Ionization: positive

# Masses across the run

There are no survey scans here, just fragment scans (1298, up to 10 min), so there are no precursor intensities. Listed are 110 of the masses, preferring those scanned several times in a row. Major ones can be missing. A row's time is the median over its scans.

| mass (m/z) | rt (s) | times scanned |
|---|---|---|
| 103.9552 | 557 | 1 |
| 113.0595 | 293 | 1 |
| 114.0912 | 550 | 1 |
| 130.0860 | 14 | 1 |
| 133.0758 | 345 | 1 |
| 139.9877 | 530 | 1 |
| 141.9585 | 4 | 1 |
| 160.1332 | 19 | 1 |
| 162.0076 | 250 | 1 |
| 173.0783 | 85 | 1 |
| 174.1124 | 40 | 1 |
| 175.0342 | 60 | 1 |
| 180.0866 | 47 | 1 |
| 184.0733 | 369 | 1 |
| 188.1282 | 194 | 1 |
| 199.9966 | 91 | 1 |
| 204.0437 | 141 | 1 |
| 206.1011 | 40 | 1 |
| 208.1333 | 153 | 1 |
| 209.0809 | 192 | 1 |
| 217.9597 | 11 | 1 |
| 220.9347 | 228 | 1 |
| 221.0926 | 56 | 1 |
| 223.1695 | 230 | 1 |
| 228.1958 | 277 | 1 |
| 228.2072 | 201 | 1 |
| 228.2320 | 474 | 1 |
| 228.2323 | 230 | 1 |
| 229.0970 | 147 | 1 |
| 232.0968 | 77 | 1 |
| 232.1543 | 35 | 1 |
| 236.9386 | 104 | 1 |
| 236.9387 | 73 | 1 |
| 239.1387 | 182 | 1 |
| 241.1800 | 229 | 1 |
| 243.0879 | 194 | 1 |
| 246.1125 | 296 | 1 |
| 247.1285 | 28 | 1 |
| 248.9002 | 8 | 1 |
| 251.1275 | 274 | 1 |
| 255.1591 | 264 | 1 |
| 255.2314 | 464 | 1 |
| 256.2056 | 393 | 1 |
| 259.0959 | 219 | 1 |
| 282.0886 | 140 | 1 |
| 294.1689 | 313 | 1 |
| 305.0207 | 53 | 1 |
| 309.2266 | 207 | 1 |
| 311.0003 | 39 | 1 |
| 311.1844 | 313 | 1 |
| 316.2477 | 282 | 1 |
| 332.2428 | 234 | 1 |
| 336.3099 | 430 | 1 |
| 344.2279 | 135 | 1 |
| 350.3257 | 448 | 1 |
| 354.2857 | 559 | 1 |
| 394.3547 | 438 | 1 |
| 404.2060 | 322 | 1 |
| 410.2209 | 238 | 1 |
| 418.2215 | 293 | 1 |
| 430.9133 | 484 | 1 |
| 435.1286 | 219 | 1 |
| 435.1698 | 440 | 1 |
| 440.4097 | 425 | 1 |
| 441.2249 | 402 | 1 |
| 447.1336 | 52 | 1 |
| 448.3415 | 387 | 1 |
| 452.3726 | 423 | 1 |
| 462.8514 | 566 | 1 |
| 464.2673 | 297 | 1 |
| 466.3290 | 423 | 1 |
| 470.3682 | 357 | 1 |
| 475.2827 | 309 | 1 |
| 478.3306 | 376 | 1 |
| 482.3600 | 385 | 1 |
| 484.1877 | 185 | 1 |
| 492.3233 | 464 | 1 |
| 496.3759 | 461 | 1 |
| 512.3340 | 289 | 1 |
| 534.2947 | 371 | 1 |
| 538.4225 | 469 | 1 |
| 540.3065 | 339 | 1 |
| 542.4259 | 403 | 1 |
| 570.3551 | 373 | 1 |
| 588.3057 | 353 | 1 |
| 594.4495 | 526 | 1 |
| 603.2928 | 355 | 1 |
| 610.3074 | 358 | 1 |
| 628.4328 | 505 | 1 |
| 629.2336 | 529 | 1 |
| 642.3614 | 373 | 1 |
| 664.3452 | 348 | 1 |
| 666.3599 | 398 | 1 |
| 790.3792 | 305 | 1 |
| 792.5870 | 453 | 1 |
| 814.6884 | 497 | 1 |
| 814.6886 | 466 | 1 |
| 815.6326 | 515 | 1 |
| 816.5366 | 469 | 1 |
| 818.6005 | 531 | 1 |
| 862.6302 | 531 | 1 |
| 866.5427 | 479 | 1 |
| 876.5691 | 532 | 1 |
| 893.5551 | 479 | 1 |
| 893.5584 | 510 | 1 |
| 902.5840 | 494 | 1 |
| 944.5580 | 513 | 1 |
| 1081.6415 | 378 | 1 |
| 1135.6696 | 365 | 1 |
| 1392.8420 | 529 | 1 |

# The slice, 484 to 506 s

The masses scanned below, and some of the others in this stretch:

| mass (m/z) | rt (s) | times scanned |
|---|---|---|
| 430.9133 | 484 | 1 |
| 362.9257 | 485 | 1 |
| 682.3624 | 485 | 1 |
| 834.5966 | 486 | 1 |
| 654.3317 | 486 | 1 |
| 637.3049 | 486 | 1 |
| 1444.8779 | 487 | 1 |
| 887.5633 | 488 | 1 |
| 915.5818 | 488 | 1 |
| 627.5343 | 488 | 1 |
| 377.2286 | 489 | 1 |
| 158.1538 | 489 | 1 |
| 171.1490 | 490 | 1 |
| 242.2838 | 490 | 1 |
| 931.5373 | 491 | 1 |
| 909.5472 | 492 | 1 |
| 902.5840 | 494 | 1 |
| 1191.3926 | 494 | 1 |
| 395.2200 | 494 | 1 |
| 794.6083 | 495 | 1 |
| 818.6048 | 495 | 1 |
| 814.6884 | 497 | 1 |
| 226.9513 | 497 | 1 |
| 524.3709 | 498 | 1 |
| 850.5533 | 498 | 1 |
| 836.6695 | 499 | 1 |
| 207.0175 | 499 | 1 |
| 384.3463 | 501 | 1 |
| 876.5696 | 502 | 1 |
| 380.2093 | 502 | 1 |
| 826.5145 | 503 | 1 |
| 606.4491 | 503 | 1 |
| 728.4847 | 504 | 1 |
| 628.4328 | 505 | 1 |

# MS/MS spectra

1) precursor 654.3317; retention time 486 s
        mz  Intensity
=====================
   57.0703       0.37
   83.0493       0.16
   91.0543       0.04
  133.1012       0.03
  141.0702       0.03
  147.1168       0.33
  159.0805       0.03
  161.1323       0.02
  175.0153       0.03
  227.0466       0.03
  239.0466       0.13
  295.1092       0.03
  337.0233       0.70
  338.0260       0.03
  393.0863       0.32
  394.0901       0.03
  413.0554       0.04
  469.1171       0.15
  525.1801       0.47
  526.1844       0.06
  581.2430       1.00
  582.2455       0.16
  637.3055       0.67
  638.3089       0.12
Tentatively CC(C)(C)c1ccc(OP2(=O)OCC3(CO2)COP(=O)(Oc2ccc(C(C)(C)C)cc2C(C)(C)C)OC3)c(C(C)(C)C)c1 (C33H50O8P2, [M+NH4]+). Estimated probability 0.64. Class: Organic phosphoric acids and derivatives.
Structure candidates for C33H50O8P2 [M+NH4]+, most likely first:
- CC(C)(C)c1ccc(OP2(=O)OCC3(CO2)COP(=O)(Oc2ccc(C(C)(C)C)cc2C(C)(C)C)OC3)c(C(C)(C)C)c1 64%
- not listed 36%
Assigned peaks:
- m/z 57.0703 C4H9+
- m/z 83.0493 C5H7O+
- m/z 91.0543 C7H7+
- m/z 147.1168 C11H15+
- m/z 239.0466 C11H12O4P+
- m/z 337.0233 C11H15O8P2+
- m/z 393.0863 C15H23O8P2+
- m/z 469.1171 C21H27O8P2+ (C12H27N lost)
- m/z 525.1801 C25H35O8P2+ (C8H19N lost)
- m/z 581.2430 C29H43O8P2+ (C4H11N lost)
- m/z 637.3055 C33H51O8P2+ (NH3 lost)

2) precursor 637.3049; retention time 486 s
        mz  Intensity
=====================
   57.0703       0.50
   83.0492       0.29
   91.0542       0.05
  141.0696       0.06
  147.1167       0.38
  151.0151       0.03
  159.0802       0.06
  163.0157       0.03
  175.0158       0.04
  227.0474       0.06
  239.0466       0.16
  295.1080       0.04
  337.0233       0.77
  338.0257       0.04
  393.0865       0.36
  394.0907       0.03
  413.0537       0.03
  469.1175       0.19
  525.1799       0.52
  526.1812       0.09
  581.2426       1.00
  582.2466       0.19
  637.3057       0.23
Comes out with scan 1, and the two masses fit one molecule, C33H50O8P2, as [M+NH4]+ there and [M+H]+ here. So this ion is probably C33H51O8P2+.
Structure candidates for C33H50O8P2 [M+H]+, most likely first:
- CC(C)(C)c1ccc(OP2(=O)OCC3(CO2)COP(=O)(Oc2ccc(C(C)(C)C)cc2C(C)(C)C)OC3)c(C(C)(C)C)c1 49%
- not listed 51%
Assigned peaks:
- m/z 57.0703 C4H9+
- m/z 83.0492 C5H7O+
- m/z 91.0542 C7H7+
- m/z 141.0696 C11H9+
- m/z 147.1167 C11H15+
- m/z 159.0802 C11H11O+
- m/z 175.0158 C6H8O4P+
- m/z 227.0474 C10H12O4P+
- m/z 239.0466 C11H12O4P+
- m/z 337.0233 C11H15O8P2+
- m/z 393.0865 C15H23O8P2+
- m/z 469.1175 C21H27O8P2+ (C12H24 lost)
- m/z 525.1799 C25H35O8P2+ (C8H16 lost)
- m/z 581.2426 C29H43O8P2+ (C4H8 lost)
- m/z 637.3057 C33H51O8P2+ (precursor)

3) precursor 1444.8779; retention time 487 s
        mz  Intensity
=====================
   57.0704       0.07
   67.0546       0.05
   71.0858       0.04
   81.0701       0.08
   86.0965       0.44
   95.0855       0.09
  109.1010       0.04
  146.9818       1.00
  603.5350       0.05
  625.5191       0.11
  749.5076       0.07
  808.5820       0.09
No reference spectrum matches. No confident formula. Small ions: 95.0855 C7H11+, 86.0965 C5H12N+, 81.0701 C6H9+, 57.0704 C4H9+. Often a marker: 86.0965 (leucine or isoleucine immonium); isomers are possible.

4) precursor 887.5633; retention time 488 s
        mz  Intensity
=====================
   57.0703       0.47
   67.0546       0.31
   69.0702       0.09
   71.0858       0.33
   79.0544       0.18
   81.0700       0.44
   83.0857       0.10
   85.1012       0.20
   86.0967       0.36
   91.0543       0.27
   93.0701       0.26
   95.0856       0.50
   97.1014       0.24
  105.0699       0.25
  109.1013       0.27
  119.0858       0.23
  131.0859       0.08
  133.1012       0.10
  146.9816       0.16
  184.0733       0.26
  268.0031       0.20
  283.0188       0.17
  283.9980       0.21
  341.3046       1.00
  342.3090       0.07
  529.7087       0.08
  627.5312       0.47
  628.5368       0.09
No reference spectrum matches. No confident formula. Small ions: 133.1012 C10H13+, 131.0859 C10H11+, 119.0858 C9H11+, 109.1013 C8H13+, 105.0699 C8H9+, 97.1014 C7H13+, 95.0856 C7H11+, 93.0701 C7H9+, 91.0543 C7H7+, 86.0967 C5H12N+, 85.1012 C6H13+, 83.0857 C6H11+, 81.0700 C6H9+, 79.0544 C6H7+, 71.0858 C5H11+, 69.0702 C5H9+, 67.0546 C5H7+, 57.0703 C4H9+. Often a marker: 91.0543 (benzyl or tropylium); isomers are possible.

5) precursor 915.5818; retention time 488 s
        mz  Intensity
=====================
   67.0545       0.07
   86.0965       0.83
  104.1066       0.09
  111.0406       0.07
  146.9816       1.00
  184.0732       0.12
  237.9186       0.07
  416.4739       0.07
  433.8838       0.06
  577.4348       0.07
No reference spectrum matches. No confident formula. Small ions: 104.1066 C5H14NO+, 86.0965 C5H12N+, 67.0545 C5H7+.

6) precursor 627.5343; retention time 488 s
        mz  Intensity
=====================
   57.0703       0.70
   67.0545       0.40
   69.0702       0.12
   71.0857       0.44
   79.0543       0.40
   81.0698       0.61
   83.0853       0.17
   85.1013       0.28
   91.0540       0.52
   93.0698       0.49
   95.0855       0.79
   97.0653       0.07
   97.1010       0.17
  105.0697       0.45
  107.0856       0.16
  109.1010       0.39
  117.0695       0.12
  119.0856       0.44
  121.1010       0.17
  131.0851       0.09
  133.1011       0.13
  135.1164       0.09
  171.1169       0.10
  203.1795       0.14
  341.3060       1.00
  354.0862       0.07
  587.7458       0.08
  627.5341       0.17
Tentative composition C41H71O4+. Estimated probability 0.51.
Assigned peaks:
- m/z 57.0703 C4H9+
- m/z 67.0545 C5H7+
- m/z 69.0702 C5H9+
- m/z 71.0857 C5H11+
- m/z 79.0543 C6H7+
- m/z 81.0698 C6H9+
- m/z 83.0853 C6H11+
- m/z 85.1013 C6H13+
- m/z 91.0540 C7H7+
- m/z 93.0698 C7H9+
- m/z 95.0855 C7H11+
- m/z 97.0653 C6H9O+
- m/z 97.1010 C7H13+
- m/z 105.0697 C8H9+
- m/z 107.0856 C8H11+
- m/z 109.1010 C8H13+
- m/z 117.0695 C9H9+
- m/z 119.0856 C9H11+
- m/z 121.1010 C9H13+
- m/z 131.0851 C10H11+
- m/z 133.1011 C10H13+
- m/z 135.1164 C10H15+
- m/z 171.1169 C13H15+
- m/z 203.1795 C15H23+
- m/z 341.3060 C21H41O3+
- m/z 627.5341 C41H71O4+ (precursor)

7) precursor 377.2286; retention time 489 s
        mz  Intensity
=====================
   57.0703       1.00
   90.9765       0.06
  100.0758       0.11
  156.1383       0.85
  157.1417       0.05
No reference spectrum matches. Candidate ion formulas, none certain: C17H33N2O7+, score 0.57. Assuming C17H33N2O7+: fragments: 156.1383 C9H18NO+, 100.0758 C5H10NO+, 57.0703 C4H9+.

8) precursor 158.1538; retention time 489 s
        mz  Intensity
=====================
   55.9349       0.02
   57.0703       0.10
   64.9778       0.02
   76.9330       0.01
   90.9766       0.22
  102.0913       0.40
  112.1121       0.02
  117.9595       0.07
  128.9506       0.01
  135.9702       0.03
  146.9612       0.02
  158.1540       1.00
C9H20NO+; most likely C9H19NO as [M+H]+. No structure assigned. Estimated probability 0.88.
Assigned peaks:
- m/z 57.0703 C4H9+ (C5H11NO lost)
- m/z 102.0913 C5H12NO+ (C4H8 lost)
- m/z 112.1121 C7H14N+ (C2H6O lost)
- m/z 158.1540 C9H20NO+ (precursor)

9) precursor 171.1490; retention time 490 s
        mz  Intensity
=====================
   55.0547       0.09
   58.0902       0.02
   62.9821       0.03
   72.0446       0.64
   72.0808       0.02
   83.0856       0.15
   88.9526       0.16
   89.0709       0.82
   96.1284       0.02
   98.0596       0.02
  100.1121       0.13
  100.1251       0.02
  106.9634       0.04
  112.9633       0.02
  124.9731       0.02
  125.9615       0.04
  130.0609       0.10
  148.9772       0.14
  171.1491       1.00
Tentatively 3-Cyclohexyl-1,1-dimethylurea, CN(C)C(=O)NC1CCCCC1 (C9H18N2O, [M+H]+). Estimated probability 0.54.
Structure candidates for C9H18N2O [M+H]+, most likely first:
- 3-Cyclohexyl-1,1-dimethylurea, CN(C)C(=O)NC1CCCCC1 54%
- not listed 46%
Assigned peaks:
- m/z 55.0547 C4H7+ (C5H12N2O lost)
- m/z 72.0446 C3H6NO+ (C6H13N lost)
- m/z 83.0856 C6H11+ (C3H8N2O lost)
- m/z 89.0709 C3H9N2O+ (C6H10 lost)
- m/z 100.1121 C6H14N+ (C3H5NO lost)
- m/z 171.1491 C9H19N2O+ (precursor)

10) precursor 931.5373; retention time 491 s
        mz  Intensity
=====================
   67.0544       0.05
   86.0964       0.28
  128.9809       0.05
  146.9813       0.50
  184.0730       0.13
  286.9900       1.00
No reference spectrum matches. No confident formula. Small ions: 86.0964 C5H12N+, 67.0544 C5H7+.

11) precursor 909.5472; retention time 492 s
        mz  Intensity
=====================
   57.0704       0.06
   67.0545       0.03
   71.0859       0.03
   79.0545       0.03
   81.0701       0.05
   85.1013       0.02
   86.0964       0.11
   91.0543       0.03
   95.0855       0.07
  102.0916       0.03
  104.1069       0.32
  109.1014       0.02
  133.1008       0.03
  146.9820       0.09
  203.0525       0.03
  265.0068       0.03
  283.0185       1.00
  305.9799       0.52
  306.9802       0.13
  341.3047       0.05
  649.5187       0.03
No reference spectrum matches. No confident formula. Small ions: 104.1069 C5H14NO+, 95.0855 C7H11+, 86.0964 C5H12N+, 81.0701 C6H9+, 57.0704 C4H9+. Often a marker: 104.1069 (choline); isomers are possible.

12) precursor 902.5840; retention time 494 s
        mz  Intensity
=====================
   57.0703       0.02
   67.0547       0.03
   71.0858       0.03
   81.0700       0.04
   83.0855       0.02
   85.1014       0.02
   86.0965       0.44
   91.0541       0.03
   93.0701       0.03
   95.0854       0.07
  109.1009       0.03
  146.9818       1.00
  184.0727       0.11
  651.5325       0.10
Tentative composition C49H86NNaO10P+. Another ion of the same compound would help confirm this. Estimated probability 0.68.
Assigned peaks:
- m/z 86.0965 C5H12N+
- m/z 95.0854 C7H11+
- m/z 146.9818 C2H5NaO4P+

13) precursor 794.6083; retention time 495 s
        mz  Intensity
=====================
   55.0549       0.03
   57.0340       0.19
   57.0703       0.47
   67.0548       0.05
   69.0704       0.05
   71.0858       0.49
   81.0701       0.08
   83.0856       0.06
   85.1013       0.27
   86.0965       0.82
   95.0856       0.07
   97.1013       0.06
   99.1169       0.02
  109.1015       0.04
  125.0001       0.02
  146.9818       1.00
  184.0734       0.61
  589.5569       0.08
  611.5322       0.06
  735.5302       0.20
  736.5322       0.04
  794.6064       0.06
The ion is C46H85NO7P+. A better scan would help confirm this. Estimated probability 0.92.
Assigned peaks:
- m/z 57.0340 C3H5O+
- m/z 57.0703 C4H9+
- m/z 67.0548 C5H7+
- m/z 69.0704 C5H9+
- m/z 71.0858 C5H11+
- m/z 81.0701 C6H9+
- m/z 83.0856 C6H11+
- m/z 85.1013 C6H13+
- m/z 86.0965 C5H12N+
- m/z 95.0856 C7H11+
- m/z 97.1013 C7H13+
- m/z 184.0734 C5H15NO4P+
- m/z 589.5569 C39H73O3+
- m/z 735.5302 C43H76O7P+ (C3H9N lost)
- m/z 794.6064 C46H85NO7P+ (precursor)

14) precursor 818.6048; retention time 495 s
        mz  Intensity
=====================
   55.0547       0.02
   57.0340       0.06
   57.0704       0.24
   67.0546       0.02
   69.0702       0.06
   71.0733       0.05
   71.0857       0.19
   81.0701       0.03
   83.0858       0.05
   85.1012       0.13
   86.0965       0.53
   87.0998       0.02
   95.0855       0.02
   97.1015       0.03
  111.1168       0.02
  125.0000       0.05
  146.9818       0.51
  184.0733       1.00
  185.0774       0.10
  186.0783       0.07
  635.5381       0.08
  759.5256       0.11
C48H85NO7P+; most likely C48H84NO7P as [M+H]+. No structure assigned. Estimated probability 0.77. Class: Glycerophospholipids. A better scan would help confirm this.
Assigned peaks:
- m/z 57.0340 C3H5O+
- m/z 57.0704 C4H9+
- m/z 69.0702 C5H9+
- m/z 71.0857 C5H11+
- m/z 83.0858 C6H11+
- m/z 85.1012 C6H13+
- m/z 86.0965 C5H12N+
- m/z 125.0000 C2H6O4P+
- m/z 184.0733 C5H15NO4P+

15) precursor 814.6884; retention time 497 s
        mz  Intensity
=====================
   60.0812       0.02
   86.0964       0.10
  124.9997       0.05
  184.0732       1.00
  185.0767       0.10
Lipid SM 42:2;O2 (C47H93N2O6P, [M+H]+); chains and positions are not fixed. What was isolated is the M+1 isotope of that ion. Estimated probability 0.93.

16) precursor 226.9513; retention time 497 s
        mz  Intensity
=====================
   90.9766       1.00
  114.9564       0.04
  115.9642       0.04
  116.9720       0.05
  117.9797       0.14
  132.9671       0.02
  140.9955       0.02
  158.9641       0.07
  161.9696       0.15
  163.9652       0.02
Reads as salt cluster ion. Estimated probability 0.80.

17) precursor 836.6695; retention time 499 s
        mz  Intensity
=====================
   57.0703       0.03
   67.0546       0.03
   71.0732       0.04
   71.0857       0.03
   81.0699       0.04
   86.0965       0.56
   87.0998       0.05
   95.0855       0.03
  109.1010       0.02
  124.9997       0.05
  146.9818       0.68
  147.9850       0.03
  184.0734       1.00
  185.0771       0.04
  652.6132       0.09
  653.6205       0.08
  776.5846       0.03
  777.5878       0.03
The ion is C47H93N2NaO6P+. What was isolated is the M+1 isotope of that ion. Estimated probability 0.97.

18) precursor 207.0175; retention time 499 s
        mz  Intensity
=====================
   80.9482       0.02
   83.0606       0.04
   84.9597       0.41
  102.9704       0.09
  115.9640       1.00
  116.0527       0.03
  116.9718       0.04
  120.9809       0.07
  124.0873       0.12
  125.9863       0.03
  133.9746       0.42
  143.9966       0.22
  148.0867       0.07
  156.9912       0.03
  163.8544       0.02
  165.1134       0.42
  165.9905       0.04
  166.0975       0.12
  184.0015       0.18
Reads as inorganic or metal-containing ion. A better scan would help confirm this. Estimated probability 0.78.

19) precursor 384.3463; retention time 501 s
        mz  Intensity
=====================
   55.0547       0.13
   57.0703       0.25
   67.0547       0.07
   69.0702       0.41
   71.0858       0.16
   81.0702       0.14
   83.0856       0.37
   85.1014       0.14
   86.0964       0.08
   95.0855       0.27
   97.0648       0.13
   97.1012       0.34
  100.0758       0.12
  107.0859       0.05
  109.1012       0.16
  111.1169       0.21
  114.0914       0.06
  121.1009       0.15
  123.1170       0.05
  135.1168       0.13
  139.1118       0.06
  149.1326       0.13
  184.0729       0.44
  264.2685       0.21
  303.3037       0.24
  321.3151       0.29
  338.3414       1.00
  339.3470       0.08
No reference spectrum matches. No confident formula. Losses from the precursor: CH2O2 to 338.3414. Small ions: 149.1326 C11H17+, 139.1118 C9H15O+, 135.1168 C10H15+, 123.1170 C9H15+, 121.1009 C9H13+, 114.0914 C6H12NO+, 111.1169 C8H15+, 109.1012 C8H13+, 107.0859 C8H11+, 100.0758 C5H10NO+, 97.1012 C7H13+, 97.0648 C6H9O+, 95.0855 C7H11+, 86.0964 C5H12N+, 85.1014 C6H13+, 83.0856 C6H11+, 81.0702 C6H9+, 71.0858 C5H11+, 69.0702 C5H9+, 67.0547 C5H7+, 57.0703 C4H9+, 55.0547 C4H7+.

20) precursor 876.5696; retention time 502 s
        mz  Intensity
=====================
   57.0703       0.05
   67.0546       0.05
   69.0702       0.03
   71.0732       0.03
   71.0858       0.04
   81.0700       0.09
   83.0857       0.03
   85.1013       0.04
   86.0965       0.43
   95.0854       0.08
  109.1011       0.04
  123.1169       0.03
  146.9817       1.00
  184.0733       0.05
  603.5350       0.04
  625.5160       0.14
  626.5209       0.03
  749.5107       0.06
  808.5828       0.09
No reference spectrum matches. No confident formula. Small ions: 95.0854 C7H11+, 86.0965 C5H12N+, 81.0700 C6H9+, 57.0703 C4H9+.

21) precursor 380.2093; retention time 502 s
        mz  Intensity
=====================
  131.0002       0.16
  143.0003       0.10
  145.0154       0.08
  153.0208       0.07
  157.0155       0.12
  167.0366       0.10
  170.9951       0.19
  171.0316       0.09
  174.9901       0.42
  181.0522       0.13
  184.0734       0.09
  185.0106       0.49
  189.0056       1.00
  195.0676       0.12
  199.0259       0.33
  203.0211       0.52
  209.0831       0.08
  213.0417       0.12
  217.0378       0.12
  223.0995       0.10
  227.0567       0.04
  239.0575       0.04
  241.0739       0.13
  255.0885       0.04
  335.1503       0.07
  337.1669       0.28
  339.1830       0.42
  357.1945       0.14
Reads as metal adduct ion. Estimated probability 0.87.

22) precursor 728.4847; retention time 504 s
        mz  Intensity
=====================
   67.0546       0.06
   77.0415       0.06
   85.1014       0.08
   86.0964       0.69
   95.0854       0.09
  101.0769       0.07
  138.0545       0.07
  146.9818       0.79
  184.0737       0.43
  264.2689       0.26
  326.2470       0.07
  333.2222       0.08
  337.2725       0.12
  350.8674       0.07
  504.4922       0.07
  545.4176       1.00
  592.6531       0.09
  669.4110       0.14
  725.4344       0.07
Tentative composition C37H72NNaO9P+. Estimated probability 0.50.
Assigned peaks:
- m/z 67.0546 C5H7+
- m/z 85.1014 C6H13+
- m/z 86.0964 C5H12N+
- m/z 95.0854 C7H11+
- m/z 138.0545 C7H8NO2+
- m/z 146.9818 C2H5NaO4P+
- m/z 264.2689 C18H34N+
- m/z 326.2470 C22H32NO+
- m/z 333.2222 C24H29O+
- m/z 669.4110 C34H63NaO9P+ (C3H9N lost)

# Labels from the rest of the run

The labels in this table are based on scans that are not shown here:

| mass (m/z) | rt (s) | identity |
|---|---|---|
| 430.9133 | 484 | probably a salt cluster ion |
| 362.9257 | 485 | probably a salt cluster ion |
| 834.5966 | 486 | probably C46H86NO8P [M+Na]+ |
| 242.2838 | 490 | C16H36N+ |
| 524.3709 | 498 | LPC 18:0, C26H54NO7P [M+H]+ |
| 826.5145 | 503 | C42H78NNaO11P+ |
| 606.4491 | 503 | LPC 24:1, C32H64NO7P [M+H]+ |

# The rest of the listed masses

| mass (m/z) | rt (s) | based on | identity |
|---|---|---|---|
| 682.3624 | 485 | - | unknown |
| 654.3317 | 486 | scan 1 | tentatively CC(C)(C)c1ccc(OP2(=O)OCC3(CO2)COP(=O)(Oc2ccc(C(C)(C)C)cc2C(C)(C)C)OC3)c(C(C)(C)C)c1, C33H50O8P2 [M+NH4]+, usually a lab contaminant |
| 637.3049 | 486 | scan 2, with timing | probably [M+H]+ of the molecule that gives 654.3317 (C33H50O8P2), usually a lab contaminant |
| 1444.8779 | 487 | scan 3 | unknown |
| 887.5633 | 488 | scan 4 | unknown |
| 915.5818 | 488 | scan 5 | unknown |
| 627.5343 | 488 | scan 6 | tentatively C41H71O4+ |
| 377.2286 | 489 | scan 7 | unknown |
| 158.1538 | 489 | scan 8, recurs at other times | probably C9H19NO [M+H]+ (perhaps background, or a peak's tail) |
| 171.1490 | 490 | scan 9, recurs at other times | tentatively 3-Cyclohexyl-1,1-dimethylurea, C9H18N2O [M+H]+ (perhaps background, or a peak's tail) |
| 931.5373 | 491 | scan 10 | unknown |
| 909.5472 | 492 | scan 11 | unknown |
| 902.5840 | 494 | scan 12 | tentatively C49H86NNaO10P+ |
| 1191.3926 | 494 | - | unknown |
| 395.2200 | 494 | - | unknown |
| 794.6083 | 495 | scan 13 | probably C46H85NO7P+ |
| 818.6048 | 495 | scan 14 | probably C48H84NO7P [M+H]+ |
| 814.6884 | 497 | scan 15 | perhaps an isotope peak of C47H94N2O6P+ |
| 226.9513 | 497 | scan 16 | probably a salt cluster ion |
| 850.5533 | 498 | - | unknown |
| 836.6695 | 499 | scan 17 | perhaps an isotope peak of C47H93N2NaO6P+ |
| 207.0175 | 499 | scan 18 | probably an inorganic or metal-containing ion |
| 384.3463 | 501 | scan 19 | unknown |
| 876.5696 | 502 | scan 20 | unknown |
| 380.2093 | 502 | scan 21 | probably a metal adduct ion |
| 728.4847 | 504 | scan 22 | tentatively C37H72NNaO9P+ |
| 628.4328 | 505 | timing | probably [M+Na]+ of the molecule that gives 606.4491 (LPC 24:1) |

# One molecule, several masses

- At 486 s, 2 masses probably come from one molecule, tentatively CC(C)(C)c1ccc(OP2(=O)OCC3(CO2)COP(=O)(Oc2ccc(C(C)(C)C)cc2C(C)(C)C)OC3)c(C(C)(C)C)c1 (C33H50O8P2), usually a lab contaminant: 654.3317 [M+NH4]+ and 637.3049 [M+H]+.
- At 503 s, 2 masses probably come from one molecule, LPC 24:1 (C32H64NO7P): 606.4491 [M+H]+ and 628.4328 [M+Na]+.